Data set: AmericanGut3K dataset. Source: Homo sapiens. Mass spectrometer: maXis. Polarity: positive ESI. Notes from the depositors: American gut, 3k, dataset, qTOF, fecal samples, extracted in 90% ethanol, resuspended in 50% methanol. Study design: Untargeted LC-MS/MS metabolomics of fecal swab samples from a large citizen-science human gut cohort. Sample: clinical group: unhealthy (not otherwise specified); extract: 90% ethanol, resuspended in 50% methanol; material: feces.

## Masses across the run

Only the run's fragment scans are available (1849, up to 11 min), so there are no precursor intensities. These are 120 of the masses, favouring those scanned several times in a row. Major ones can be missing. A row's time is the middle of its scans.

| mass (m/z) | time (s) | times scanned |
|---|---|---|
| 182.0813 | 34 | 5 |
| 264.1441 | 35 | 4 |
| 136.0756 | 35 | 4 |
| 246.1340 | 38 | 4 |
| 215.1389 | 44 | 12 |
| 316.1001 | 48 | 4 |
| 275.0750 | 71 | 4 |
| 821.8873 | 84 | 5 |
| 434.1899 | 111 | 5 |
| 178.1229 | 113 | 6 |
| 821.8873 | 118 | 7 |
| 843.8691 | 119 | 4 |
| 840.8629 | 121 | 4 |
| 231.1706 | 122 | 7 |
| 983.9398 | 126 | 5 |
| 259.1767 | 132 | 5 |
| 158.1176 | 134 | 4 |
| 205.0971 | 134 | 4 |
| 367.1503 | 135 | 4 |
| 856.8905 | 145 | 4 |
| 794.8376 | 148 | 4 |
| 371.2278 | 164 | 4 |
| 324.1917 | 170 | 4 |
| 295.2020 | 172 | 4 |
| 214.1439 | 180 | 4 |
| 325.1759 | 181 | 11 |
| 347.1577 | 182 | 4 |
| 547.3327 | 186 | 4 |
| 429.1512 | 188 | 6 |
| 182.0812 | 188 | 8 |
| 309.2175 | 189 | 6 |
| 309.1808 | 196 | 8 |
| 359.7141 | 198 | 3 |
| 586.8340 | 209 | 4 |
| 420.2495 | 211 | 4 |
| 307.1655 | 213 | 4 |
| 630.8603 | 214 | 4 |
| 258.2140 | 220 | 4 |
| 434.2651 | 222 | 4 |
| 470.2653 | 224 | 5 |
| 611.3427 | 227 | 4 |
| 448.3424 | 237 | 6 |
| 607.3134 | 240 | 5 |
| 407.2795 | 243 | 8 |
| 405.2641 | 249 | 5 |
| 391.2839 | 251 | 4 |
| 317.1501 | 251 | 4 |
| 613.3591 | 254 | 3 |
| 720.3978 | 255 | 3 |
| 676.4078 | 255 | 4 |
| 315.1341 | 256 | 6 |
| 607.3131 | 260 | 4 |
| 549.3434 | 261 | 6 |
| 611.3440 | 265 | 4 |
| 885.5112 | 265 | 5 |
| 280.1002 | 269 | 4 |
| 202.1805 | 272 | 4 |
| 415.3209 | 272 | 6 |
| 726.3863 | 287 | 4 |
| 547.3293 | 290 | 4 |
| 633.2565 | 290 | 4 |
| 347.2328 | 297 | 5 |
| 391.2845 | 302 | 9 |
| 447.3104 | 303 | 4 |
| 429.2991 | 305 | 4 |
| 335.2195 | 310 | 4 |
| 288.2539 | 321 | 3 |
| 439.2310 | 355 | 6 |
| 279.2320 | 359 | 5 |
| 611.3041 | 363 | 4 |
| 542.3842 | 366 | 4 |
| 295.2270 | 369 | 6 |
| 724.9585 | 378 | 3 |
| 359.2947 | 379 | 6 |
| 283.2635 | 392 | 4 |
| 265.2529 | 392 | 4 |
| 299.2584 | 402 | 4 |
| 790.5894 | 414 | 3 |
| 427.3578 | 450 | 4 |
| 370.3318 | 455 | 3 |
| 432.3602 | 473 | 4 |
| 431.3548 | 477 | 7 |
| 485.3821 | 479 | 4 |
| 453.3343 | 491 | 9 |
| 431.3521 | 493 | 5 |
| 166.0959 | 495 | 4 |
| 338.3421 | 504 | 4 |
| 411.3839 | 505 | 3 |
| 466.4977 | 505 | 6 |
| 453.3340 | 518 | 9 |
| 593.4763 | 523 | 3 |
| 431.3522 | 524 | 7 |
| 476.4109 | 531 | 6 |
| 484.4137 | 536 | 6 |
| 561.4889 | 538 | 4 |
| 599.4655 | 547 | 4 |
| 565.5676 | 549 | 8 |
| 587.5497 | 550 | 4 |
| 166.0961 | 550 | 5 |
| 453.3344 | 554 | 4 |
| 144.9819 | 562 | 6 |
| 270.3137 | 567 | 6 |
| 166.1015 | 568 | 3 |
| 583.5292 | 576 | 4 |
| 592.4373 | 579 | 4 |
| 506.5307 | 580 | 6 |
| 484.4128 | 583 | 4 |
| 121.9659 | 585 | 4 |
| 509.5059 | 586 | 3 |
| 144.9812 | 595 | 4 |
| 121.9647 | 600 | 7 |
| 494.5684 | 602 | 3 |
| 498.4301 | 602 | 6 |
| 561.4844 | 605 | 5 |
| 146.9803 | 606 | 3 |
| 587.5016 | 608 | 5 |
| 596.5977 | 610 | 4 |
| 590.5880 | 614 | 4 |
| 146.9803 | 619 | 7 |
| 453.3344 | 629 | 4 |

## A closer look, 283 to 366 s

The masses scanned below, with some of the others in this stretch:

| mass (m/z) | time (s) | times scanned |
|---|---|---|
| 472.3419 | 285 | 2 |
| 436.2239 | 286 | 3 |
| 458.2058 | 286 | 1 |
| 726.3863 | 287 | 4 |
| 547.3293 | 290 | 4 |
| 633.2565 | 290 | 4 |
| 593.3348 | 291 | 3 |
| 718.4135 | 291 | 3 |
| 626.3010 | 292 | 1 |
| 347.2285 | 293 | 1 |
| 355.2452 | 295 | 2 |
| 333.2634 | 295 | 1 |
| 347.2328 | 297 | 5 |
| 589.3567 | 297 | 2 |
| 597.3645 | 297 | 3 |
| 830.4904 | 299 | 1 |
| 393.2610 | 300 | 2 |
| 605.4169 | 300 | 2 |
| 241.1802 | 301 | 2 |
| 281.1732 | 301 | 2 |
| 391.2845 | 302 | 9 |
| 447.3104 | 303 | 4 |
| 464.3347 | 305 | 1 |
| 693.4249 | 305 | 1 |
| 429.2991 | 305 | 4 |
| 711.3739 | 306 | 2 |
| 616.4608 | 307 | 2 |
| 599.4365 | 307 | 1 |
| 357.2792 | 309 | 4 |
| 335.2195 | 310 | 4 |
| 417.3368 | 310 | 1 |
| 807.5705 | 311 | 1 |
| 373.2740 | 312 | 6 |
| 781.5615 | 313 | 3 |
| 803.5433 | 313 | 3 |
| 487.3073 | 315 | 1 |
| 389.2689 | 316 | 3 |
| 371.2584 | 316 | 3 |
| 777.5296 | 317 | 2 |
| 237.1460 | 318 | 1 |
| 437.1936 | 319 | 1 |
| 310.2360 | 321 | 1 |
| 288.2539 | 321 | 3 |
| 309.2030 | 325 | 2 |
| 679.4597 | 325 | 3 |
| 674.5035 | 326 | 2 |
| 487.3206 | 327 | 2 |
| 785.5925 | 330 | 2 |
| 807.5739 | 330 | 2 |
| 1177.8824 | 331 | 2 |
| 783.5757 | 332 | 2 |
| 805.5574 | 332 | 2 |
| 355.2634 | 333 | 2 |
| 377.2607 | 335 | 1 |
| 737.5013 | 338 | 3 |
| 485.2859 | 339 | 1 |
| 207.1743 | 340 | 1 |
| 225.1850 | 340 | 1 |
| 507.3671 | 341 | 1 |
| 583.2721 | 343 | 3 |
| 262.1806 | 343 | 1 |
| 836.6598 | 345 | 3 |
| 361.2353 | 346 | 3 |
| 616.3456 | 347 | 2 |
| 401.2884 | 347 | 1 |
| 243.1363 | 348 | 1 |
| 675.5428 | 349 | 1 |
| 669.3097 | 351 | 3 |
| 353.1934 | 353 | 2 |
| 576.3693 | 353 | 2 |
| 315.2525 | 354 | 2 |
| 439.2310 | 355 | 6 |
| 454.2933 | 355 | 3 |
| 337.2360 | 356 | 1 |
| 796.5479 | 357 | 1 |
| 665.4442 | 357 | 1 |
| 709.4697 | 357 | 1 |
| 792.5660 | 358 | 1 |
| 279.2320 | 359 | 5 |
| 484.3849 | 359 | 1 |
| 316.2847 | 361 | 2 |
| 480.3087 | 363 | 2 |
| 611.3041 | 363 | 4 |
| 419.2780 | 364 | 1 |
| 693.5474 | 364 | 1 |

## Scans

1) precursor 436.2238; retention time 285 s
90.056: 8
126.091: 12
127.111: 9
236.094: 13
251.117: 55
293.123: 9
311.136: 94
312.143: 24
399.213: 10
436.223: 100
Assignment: Ion formula probably C25H30N3O4+. This scan alone may not settle the call.

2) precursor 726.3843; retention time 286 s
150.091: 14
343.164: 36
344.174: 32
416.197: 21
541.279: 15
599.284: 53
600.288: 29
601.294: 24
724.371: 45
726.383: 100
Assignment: Small ions: 150.091 C9H12NO+. No formula scored well. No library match.

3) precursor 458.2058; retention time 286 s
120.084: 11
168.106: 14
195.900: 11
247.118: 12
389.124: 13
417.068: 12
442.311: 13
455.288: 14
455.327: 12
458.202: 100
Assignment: Ion formula probably C25H29N3NaO4+. This ion alone may not settle the call.

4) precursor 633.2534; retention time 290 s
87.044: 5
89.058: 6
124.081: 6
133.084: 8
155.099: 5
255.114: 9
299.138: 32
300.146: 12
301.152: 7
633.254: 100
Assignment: Small ions: 87.044 C4H7O2+. No formula scored well. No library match.

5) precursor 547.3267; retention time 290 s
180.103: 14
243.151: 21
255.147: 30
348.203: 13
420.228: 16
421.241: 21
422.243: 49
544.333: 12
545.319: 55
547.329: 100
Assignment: Ion formula probably C32H43N4O4+. This scan alone may not settle the call.

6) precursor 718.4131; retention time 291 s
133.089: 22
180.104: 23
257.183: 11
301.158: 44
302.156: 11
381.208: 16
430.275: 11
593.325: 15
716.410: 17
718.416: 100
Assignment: No formula scored well. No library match.

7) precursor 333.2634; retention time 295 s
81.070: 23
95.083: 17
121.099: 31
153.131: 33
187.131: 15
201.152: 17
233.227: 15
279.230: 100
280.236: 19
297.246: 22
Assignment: Likely formula C18H36O5 ([M+H]+, ion C18H37O5+).

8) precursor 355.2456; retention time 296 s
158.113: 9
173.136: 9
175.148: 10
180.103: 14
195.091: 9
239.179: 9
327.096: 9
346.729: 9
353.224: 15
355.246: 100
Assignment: Comes out with scan 7, and the two masses fit one molecule, C18H36O5, as [M+H]+ there and [M+Na]+ here. So this ion is probably C18H36NaO5+.

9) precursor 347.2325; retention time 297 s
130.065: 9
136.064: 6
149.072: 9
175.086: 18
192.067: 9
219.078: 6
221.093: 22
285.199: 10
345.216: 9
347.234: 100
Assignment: Ion formula probably C20H31N2O3+.

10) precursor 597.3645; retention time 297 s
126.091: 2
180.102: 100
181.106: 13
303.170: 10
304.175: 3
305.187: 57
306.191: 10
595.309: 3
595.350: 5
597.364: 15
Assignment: [M+H]+ of C33H48N4O6, probably Stercobilinogen, CCC1C(=O)NC(Cc2[nH]c(Cc3[nH]c(CC4NC(=O)C(C)C4CC)c(C)c3CCC(=O)O)c(CCC(=O)O)c2C)C1C. Likely class: Tetrapyrroles and derivatives.
Fragment ions:
- 180.102 C10H14NO2+
- 303.170 C17H23N2O3+
- 305.187 C17H25N2O3+
- 597.364 C33H49N4O6+ (precursor)
Chance of each structure for C33H48N4O6 [M+H]+:
- Stercobilinogen, CCC1C(=O)NC(Cc2[nH]c(Cc3[nH]c(CC4NC(=O)C(C)C4CC)c(C)c3CCC(=O)O)c(CCC(=O)O)c2C)C1C: 0.72
- not listed: 0.28

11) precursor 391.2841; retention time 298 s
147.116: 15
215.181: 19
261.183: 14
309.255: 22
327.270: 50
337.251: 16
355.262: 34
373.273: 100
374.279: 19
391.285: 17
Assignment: Tentatively 12-Ketolithocholic acid, CC(CCC(=O)O)C1CCC2C3CCC4CC(O)CCC4(C)C3CC(=O)C12C (C24H38O4, [M+H]+). Likely class: Steroids and steroid derivatives.
Fragment ions:
- 147.116 C11H15+
- 261.183 C17H25O2+
- 337.251 C24H33O+ (loss of 3 H2O)
- 355.262 C24H35O2+ (loss of 2 H2O)
- 373.273 C24H37O3+ (loss of H2O)
- 374.279 C24H38O3+•
- 391.285 C24H39O4+ (precursor)
Chance of each structure for C24H38O4 [M+H]+:
- 12-Ketolithocholic acid, CC(CCC(=O)O)C1CCC2C3CCC4CC(O)CCC4(C)C3CC(=O)C12C: 0.55
- CC(CCC(=O)O)C1CCC2C3CCC4CCCCC4(C)C3C(=O)C(O)C12C: 0.07
- 3beta-Hydroxy-11-oxo-5beta-cholan-24-oic Acid, CC(CCC(=O)O)C1CCC2C3CCC4CC(O)CCC4(C)C3C(=O)CC12C: 0.04
- 3a,7k-chenodeoxy-cholic-acid, CC(CCC(=O)O)C1CCC2C3C(=O)CC4CC(O)CCC4(C)C3CCC12C: 0.04
- 7beta-Hydroxy-12-oxo-5beta-cholan-24-oic Acid, CC(CCC(=O)O)C1CCC2C3C(O)CC4CCCCC4(C)C3CC(=O)C12C: 0.04
- not listed: 0.26

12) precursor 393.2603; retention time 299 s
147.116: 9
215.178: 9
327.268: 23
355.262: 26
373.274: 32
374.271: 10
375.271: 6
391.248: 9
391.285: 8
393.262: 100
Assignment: Small ions: 147.116 C11H15+. No formula scored well. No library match.

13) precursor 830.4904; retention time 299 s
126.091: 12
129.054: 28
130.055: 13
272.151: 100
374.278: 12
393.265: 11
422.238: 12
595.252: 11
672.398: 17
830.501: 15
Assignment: Ion formula probably C42H72NO15+.

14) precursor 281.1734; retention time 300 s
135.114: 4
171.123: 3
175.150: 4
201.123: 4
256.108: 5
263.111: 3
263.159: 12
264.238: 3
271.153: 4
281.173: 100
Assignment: Ion formula probably C14H26NaO4+. This scan alone may not settle the call.

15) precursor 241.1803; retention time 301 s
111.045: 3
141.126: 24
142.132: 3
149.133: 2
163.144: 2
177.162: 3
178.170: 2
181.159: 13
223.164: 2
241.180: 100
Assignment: Ion formula C14H25O3+; adduct and structure open. This scan alone may not settle the call.
Fragment ions:
- 111.045 C6H7O2+
- 141.126 C9H17O+
- 149.133 C11H17+ (loss of C3H8O3)
- 241.180 C14H25O3+ (precursor)

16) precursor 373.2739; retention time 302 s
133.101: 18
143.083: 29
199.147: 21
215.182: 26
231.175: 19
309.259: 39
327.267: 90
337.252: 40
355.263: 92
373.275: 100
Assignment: Mass differences fit H2O to 355.263, 2 H2O to 337.252, CH2O2 to 327.267. Tentative formulas, best first: C24H37O3+, score 0.94. If C24H37O3+: assigned product ions: 355.263 C24H35O2+, 337.252 C24H33O+, 327.267 C23H35O+, 231.175 C16H23O+, 199.147 C15H19+, 133.101 C10H13+. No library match.

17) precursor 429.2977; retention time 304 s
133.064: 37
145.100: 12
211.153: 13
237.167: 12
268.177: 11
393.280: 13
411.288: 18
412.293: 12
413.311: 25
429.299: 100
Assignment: Ion formula probably C25H42NaO4+.

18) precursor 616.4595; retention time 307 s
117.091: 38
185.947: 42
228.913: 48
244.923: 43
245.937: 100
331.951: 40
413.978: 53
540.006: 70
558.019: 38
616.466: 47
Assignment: Ion formula probably C30H66NO11+. This scan alone may not settle the call. Much of the strong signal is not assigned to this ion.

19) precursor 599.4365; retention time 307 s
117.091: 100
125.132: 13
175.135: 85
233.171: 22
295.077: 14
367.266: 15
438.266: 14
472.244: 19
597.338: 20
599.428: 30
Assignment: Tentatively PPG (10), CC(O)COC(C)COC(C)COC(C)COC(C)COC(C)COC(C)COC(C)COC(C)COC(C)CO (C30H62O11, [M+H]+). Much of the strong signal is not assigned to this ion.

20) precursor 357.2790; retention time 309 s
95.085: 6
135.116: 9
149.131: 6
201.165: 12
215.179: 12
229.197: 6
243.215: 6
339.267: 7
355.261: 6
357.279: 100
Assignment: Ion formula C24H37O2+; adduct and structure open.

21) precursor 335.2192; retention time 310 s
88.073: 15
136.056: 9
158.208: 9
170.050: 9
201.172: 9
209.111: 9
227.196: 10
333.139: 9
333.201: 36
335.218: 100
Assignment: Ion formula probably C18H32NaO4+. This scan alone may not settle the call.

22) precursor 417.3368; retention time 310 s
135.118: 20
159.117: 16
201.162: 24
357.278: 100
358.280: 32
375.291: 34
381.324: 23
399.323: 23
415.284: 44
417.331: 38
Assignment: Ion formula C27H45O3+; adduct and structure open.

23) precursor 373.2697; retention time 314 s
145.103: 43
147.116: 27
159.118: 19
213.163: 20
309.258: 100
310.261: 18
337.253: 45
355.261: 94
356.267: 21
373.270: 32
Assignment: Ion formula probably C19H37N2O5+.

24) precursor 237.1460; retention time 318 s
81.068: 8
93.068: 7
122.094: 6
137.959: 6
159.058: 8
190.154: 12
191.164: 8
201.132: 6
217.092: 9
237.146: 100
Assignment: Ion formula C12H22NaO3+; adduct and structure open. This ion alone may not settle the call.

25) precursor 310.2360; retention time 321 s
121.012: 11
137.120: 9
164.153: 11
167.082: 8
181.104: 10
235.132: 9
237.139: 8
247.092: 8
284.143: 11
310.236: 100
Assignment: Ion formula C16H33NNaO3+; adduct and structure open. This ion alone may not settle the call.

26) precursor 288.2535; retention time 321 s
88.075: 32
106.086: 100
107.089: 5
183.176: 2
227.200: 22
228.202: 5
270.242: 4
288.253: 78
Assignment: [M+H]+ of C16H33NO3: Lauryl diethanolamide, CCCCCCCCCCCC(=O)N(CCO)CCO, or an isomer much like it.
Fragment ions:
- 88.075 C4H10NO+
- 106.086 C4H12NO2+
- 227.200 C14H27O2+ (loss of C2H7NO)
- 270.242 C16H32NO2+ (loss of H2O)
- 288.253 C16H34NO3+ (precursor)
Chance of each structure for C16H33NO3 [M+H]+:
- Lauryl diethanolamide, CCCCCCCCCCCC(=O)N(CCO)CCO: 0.16
- not listed: 0.84

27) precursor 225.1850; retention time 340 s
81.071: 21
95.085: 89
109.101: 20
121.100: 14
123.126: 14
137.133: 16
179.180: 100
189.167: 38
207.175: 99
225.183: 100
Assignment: Mass differences fit H2O to 207.175, CH2O2 to 179.180. Small ions: 137.133 C10H17+, 109.101 C8H13+, 95.085 C7H11+. No formula scored well. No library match.

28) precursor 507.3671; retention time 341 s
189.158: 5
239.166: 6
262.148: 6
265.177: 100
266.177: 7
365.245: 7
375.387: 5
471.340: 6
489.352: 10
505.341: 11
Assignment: Ion formula probably C30H51O6+. This scan alone may not settle the call.

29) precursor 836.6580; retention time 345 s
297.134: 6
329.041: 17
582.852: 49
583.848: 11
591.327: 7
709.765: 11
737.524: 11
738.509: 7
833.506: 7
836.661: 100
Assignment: No formula scored well. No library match.

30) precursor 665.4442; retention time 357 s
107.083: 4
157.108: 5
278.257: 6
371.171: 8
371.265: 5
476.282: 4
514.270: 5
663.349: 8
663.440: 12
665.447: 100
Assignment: Ion formula probably C32H66NaO12+. This ion alone may not settle the call.

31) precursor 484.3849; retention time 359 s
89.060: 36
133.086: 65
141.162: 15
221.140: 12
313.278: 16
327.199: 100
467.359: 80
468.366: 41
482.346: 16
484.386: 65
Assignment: Likely formula C24H50O8 ([M+NH4]+, ion C24H54NO8+).
Fragment ions:
- 89.060 C4H9O2+
- 133.086 C6H13O3+
- 221.140 C13H19NO2+•
- 327.199 C14H31O8+
- 467.359 C24H51O8+ (loss of NH3)
- 484.386 C24H54NO8+ (precursor)
Chance of each structure for C24H50O8 [M+NH4]+:
- CCCCCCCCCCOCCOCCOCCOCCOCCOCCOCCO: 0.38
- CCCCCCCCCCC(O)COCCOCCOCCOCCOCCOCCO: 0.04
- CCCCCCC(CCC)OCCOCCOCCOCCOCCOCCOCCO: 0.03
- not listed: 0.55

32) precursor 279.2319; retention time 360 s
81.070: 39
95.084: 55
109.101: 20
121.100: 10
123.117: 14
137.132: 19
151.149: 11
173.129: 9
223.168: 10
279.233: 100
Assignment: Ion formula C18H31O2+; adduct and structure open. This scan alone may not settle the call.
Fragment ions:
- 81.070 C6H9+
- 109.101 C8H13+
- 121.100 C9H13+
- 123.117 C9H15+
- 137.132 C10H17+
- 151.149 C11H19+
- 223.168 C14H23O2+ (loss of C4H8)
- 279.233 C18H31O2+ (precursor)

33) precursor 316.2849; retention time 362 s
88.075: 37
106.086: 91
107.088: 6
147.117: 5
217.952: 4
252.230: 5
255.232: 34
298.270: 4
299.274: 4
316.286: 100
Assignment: Small ions: 106.086 C4H12NO2+. No formula scored well. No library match.

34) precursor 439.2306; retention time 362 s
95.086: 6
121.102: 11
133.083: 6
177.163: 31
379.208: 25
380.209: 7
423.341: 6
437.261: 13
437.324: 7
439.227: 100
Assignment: Ion formula probably C21H36NaO8+.

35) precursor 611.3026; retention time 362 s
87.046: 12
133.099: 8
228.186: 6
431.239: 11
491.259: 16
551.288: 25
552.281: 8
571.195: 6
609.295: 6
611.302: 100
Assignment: Ion formula probably C29H48NaO12+. This scan alone may not settle the call.

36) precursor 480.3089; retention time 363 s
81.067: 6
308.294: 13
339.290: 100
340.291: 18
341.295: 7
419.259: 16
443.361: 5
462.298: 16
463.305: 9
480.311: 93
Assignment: LPE 18:1, C23H46NO7P, [M+H]+; lysophosphatidylethanolamine by its class-specific fragments.
Fragment ions:
- 308.294 C20H38NO+
- 339.290 C21H39O3+
- 462.298 C23H45NO6P+ (loss of H2O)
- 480.311 C23H47NO7P+ (precursor)

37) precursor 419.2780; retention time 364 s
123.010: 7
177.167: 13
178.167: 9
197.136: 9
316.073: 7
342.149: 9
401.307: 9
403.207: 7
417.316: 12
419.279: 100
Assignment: Ion formula probably C25H39O5+. This scan alone may not settle the call.

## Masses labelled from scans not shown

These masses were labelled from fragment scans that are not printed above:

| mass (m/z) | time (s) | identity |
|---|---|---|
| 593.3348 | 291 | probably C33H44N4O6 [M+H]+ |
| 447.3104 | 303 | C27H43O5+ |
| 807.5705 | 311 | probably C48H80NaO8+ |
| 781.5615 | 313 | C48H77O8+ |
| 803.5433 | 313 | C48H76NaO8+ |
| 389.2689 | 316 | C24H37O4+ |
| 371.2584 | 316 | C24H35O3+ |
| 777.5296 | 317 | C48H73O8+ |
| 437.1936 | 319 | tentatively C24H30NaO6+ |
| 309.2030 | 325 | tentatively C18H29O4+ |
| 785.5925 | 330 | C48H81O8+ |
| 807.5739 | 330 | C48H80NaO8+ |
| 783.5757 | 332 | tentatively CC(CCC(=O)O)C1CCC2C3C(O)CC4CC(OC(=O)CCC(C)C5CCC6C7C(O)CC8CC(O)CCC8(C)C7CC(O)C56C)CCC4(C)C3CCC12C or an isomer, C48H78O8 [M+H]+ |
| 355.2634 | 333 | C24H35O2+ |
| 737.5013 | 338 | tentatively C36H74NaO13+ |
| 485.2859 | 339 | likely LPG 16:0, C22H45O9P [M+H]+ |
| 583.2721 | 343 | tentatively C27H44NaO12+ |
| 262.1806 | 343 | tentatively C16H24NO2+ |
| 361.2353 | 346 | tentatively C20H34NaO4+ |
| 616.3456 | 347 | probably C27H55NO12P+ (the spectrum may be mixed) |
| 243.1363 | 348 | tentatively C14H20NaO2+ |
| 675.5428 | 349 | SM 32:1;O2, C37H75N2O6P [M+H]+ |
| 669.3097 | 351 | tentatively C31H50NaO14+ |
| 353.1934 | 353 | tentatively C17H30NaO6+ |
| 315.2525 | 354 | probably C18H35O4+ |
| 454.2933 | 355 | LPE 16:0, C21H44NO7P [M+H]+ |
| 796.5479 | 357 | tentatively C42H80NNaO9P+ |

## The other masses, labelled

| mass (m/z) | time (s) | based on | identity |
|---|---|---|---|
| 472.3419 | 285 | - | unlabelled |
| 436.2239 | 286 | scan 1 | tentatively C25H30N3O4+ |
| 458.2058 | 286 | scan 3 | tentatively C25H29N3NaO4+ |
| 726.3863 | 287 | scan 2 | unlabelled |
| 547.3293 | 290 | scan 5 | tentatively C32H43N4O4+ |
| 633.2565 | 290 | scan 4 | unlabelled |
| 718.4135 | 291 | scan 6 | unlabelled |
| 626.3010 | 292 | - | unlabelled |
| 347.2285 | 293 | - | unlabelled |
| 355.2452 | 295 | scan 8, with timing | probably [M+Na]+ of the molecule that gives 333.2634 (C18H36O5) |
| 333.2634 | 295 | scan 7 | probably C18H36O5 [M+H]+ |
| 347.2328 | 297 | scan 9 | tentatively C20H31N2O3+ |
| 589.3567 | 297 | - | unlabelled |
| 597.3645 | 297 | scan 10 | likely Stercobilinogen, C33H48N4O6 [M+H]+ |
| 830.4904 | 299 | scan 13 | tentatively C42H72NO15+ |
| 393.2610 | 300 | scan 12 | unlabelled |
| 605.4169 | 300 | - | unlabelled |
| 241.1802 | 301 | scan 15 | probably C14H25O3+ |
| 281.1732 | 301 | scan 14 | tentatively C14H26NaO4+ |
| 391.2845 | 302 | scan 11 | tentatively 12-Ketolithocholic acid, C24H38O4 [M+H]+ |
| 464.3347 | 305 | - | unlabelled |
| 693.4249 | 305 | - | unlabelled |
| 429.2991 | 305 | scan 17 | tentatively C25H42NaO4+ |
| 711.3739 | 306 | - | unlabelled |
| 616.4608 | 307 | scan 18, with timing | probably [M+NH4]+ of the molecule that gives 599.4365 (tentatively PPG (10)), usually a lab contaminant |
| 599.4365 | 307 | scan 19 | tentatively PPG (10), C30H62O11 [M+H]+ (the spectrum may be mixed), usually a lab contaminant |
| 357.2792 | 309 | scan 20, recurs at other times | probably C24H37O2+ (perhaps background, or a peak's tail) |
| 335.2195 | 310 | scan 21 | tentatively C18H32NaO4+ |
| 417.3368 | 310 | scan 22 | probably C27H45O3+ |
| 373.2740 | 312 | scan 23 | tentatively C19H37N2O5+ |
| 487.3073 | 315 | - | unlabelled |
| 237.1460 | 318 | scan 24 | probably C12H22NaO3+ |
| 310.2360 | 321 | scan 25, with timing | probably [M+Na]+ of the molecule that gives 288.2539 (Lauryl diethanolamide or an isomer), usually a lab contaminant |
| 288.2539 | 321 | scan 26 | Lauryl diethanolamide or an isomer, C16H33NO3 [M+H]+, usually a lab contaminant |
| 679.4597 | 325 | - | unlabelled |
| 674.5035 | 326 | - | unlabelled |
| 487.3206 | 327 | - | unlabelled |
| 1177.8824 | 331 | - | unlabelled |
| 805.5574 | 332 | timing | probably [M+Na]+ of the molecule that gives 783.5757 (C48H78O8) |
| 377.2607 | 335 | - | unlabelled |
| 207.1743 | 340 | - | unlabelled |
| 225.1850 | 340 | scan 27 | unlabelled |
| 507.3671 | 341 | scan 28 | tentatively C30H51O6+ |
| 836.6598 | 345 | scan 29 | unlabelled |
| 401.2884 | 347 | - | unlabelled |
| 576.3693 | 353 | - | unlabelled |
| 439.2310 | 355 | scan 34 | tentatively C21H36NaO8+ |
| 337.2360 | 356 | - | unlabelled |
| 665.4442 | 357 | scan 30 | tentatively C32H66NaO12+ |
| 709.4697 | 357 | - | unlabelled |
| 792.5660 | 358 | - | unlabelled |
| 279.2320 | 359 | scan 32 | probably C18H31O2+ |
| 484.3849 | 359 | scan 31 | probably C24H50O8 [M+NH4]+ |
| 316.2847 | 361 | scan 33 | unlabelled |
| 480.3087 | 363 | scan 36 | LPE 18:1, C23H46NO7P [M+H]+ |
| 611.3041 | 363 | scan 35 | tentatively C29H48NaO12+ |
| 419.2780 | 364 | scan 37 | tentatively C25H39O5+ |
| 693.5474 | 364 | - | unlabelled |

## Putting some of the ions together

- At 295 s, 2 masses probably come from one molecule, C18H36O5: 333.2634 [M+H]+ and 355.2452 [M+Na]+.
- At 307 s, 2 masses probably come from one molecule, tentatively PPG (10) (C30H62O11), usually a lab contaminant: 599.4365 [M+H]+ and 616.4608 [M+NH4]+.
- At 321 s, 2 masses probably come from one molecule, Lauryl diethanolamide or an isomer (C16H33NO3), usually a lab contaminant: 288.2539 [M+H]+ and 310.2360 [M+Na]+.
- At 332 s, 2 masses probably come from one molecule, tentatively CC(CCC(=O)O)C1CCC2C3C(O)CC4CC(OC(=O)CCC(C)C5CCC6C7C(O)CC8CC(O)CCC8(C)C7CC(O)C56C)CCC4(C)C3CCC12C or an isomer (C48H78O8): 783.5757 [M+H]+ and 805.5574 [M+Na]+.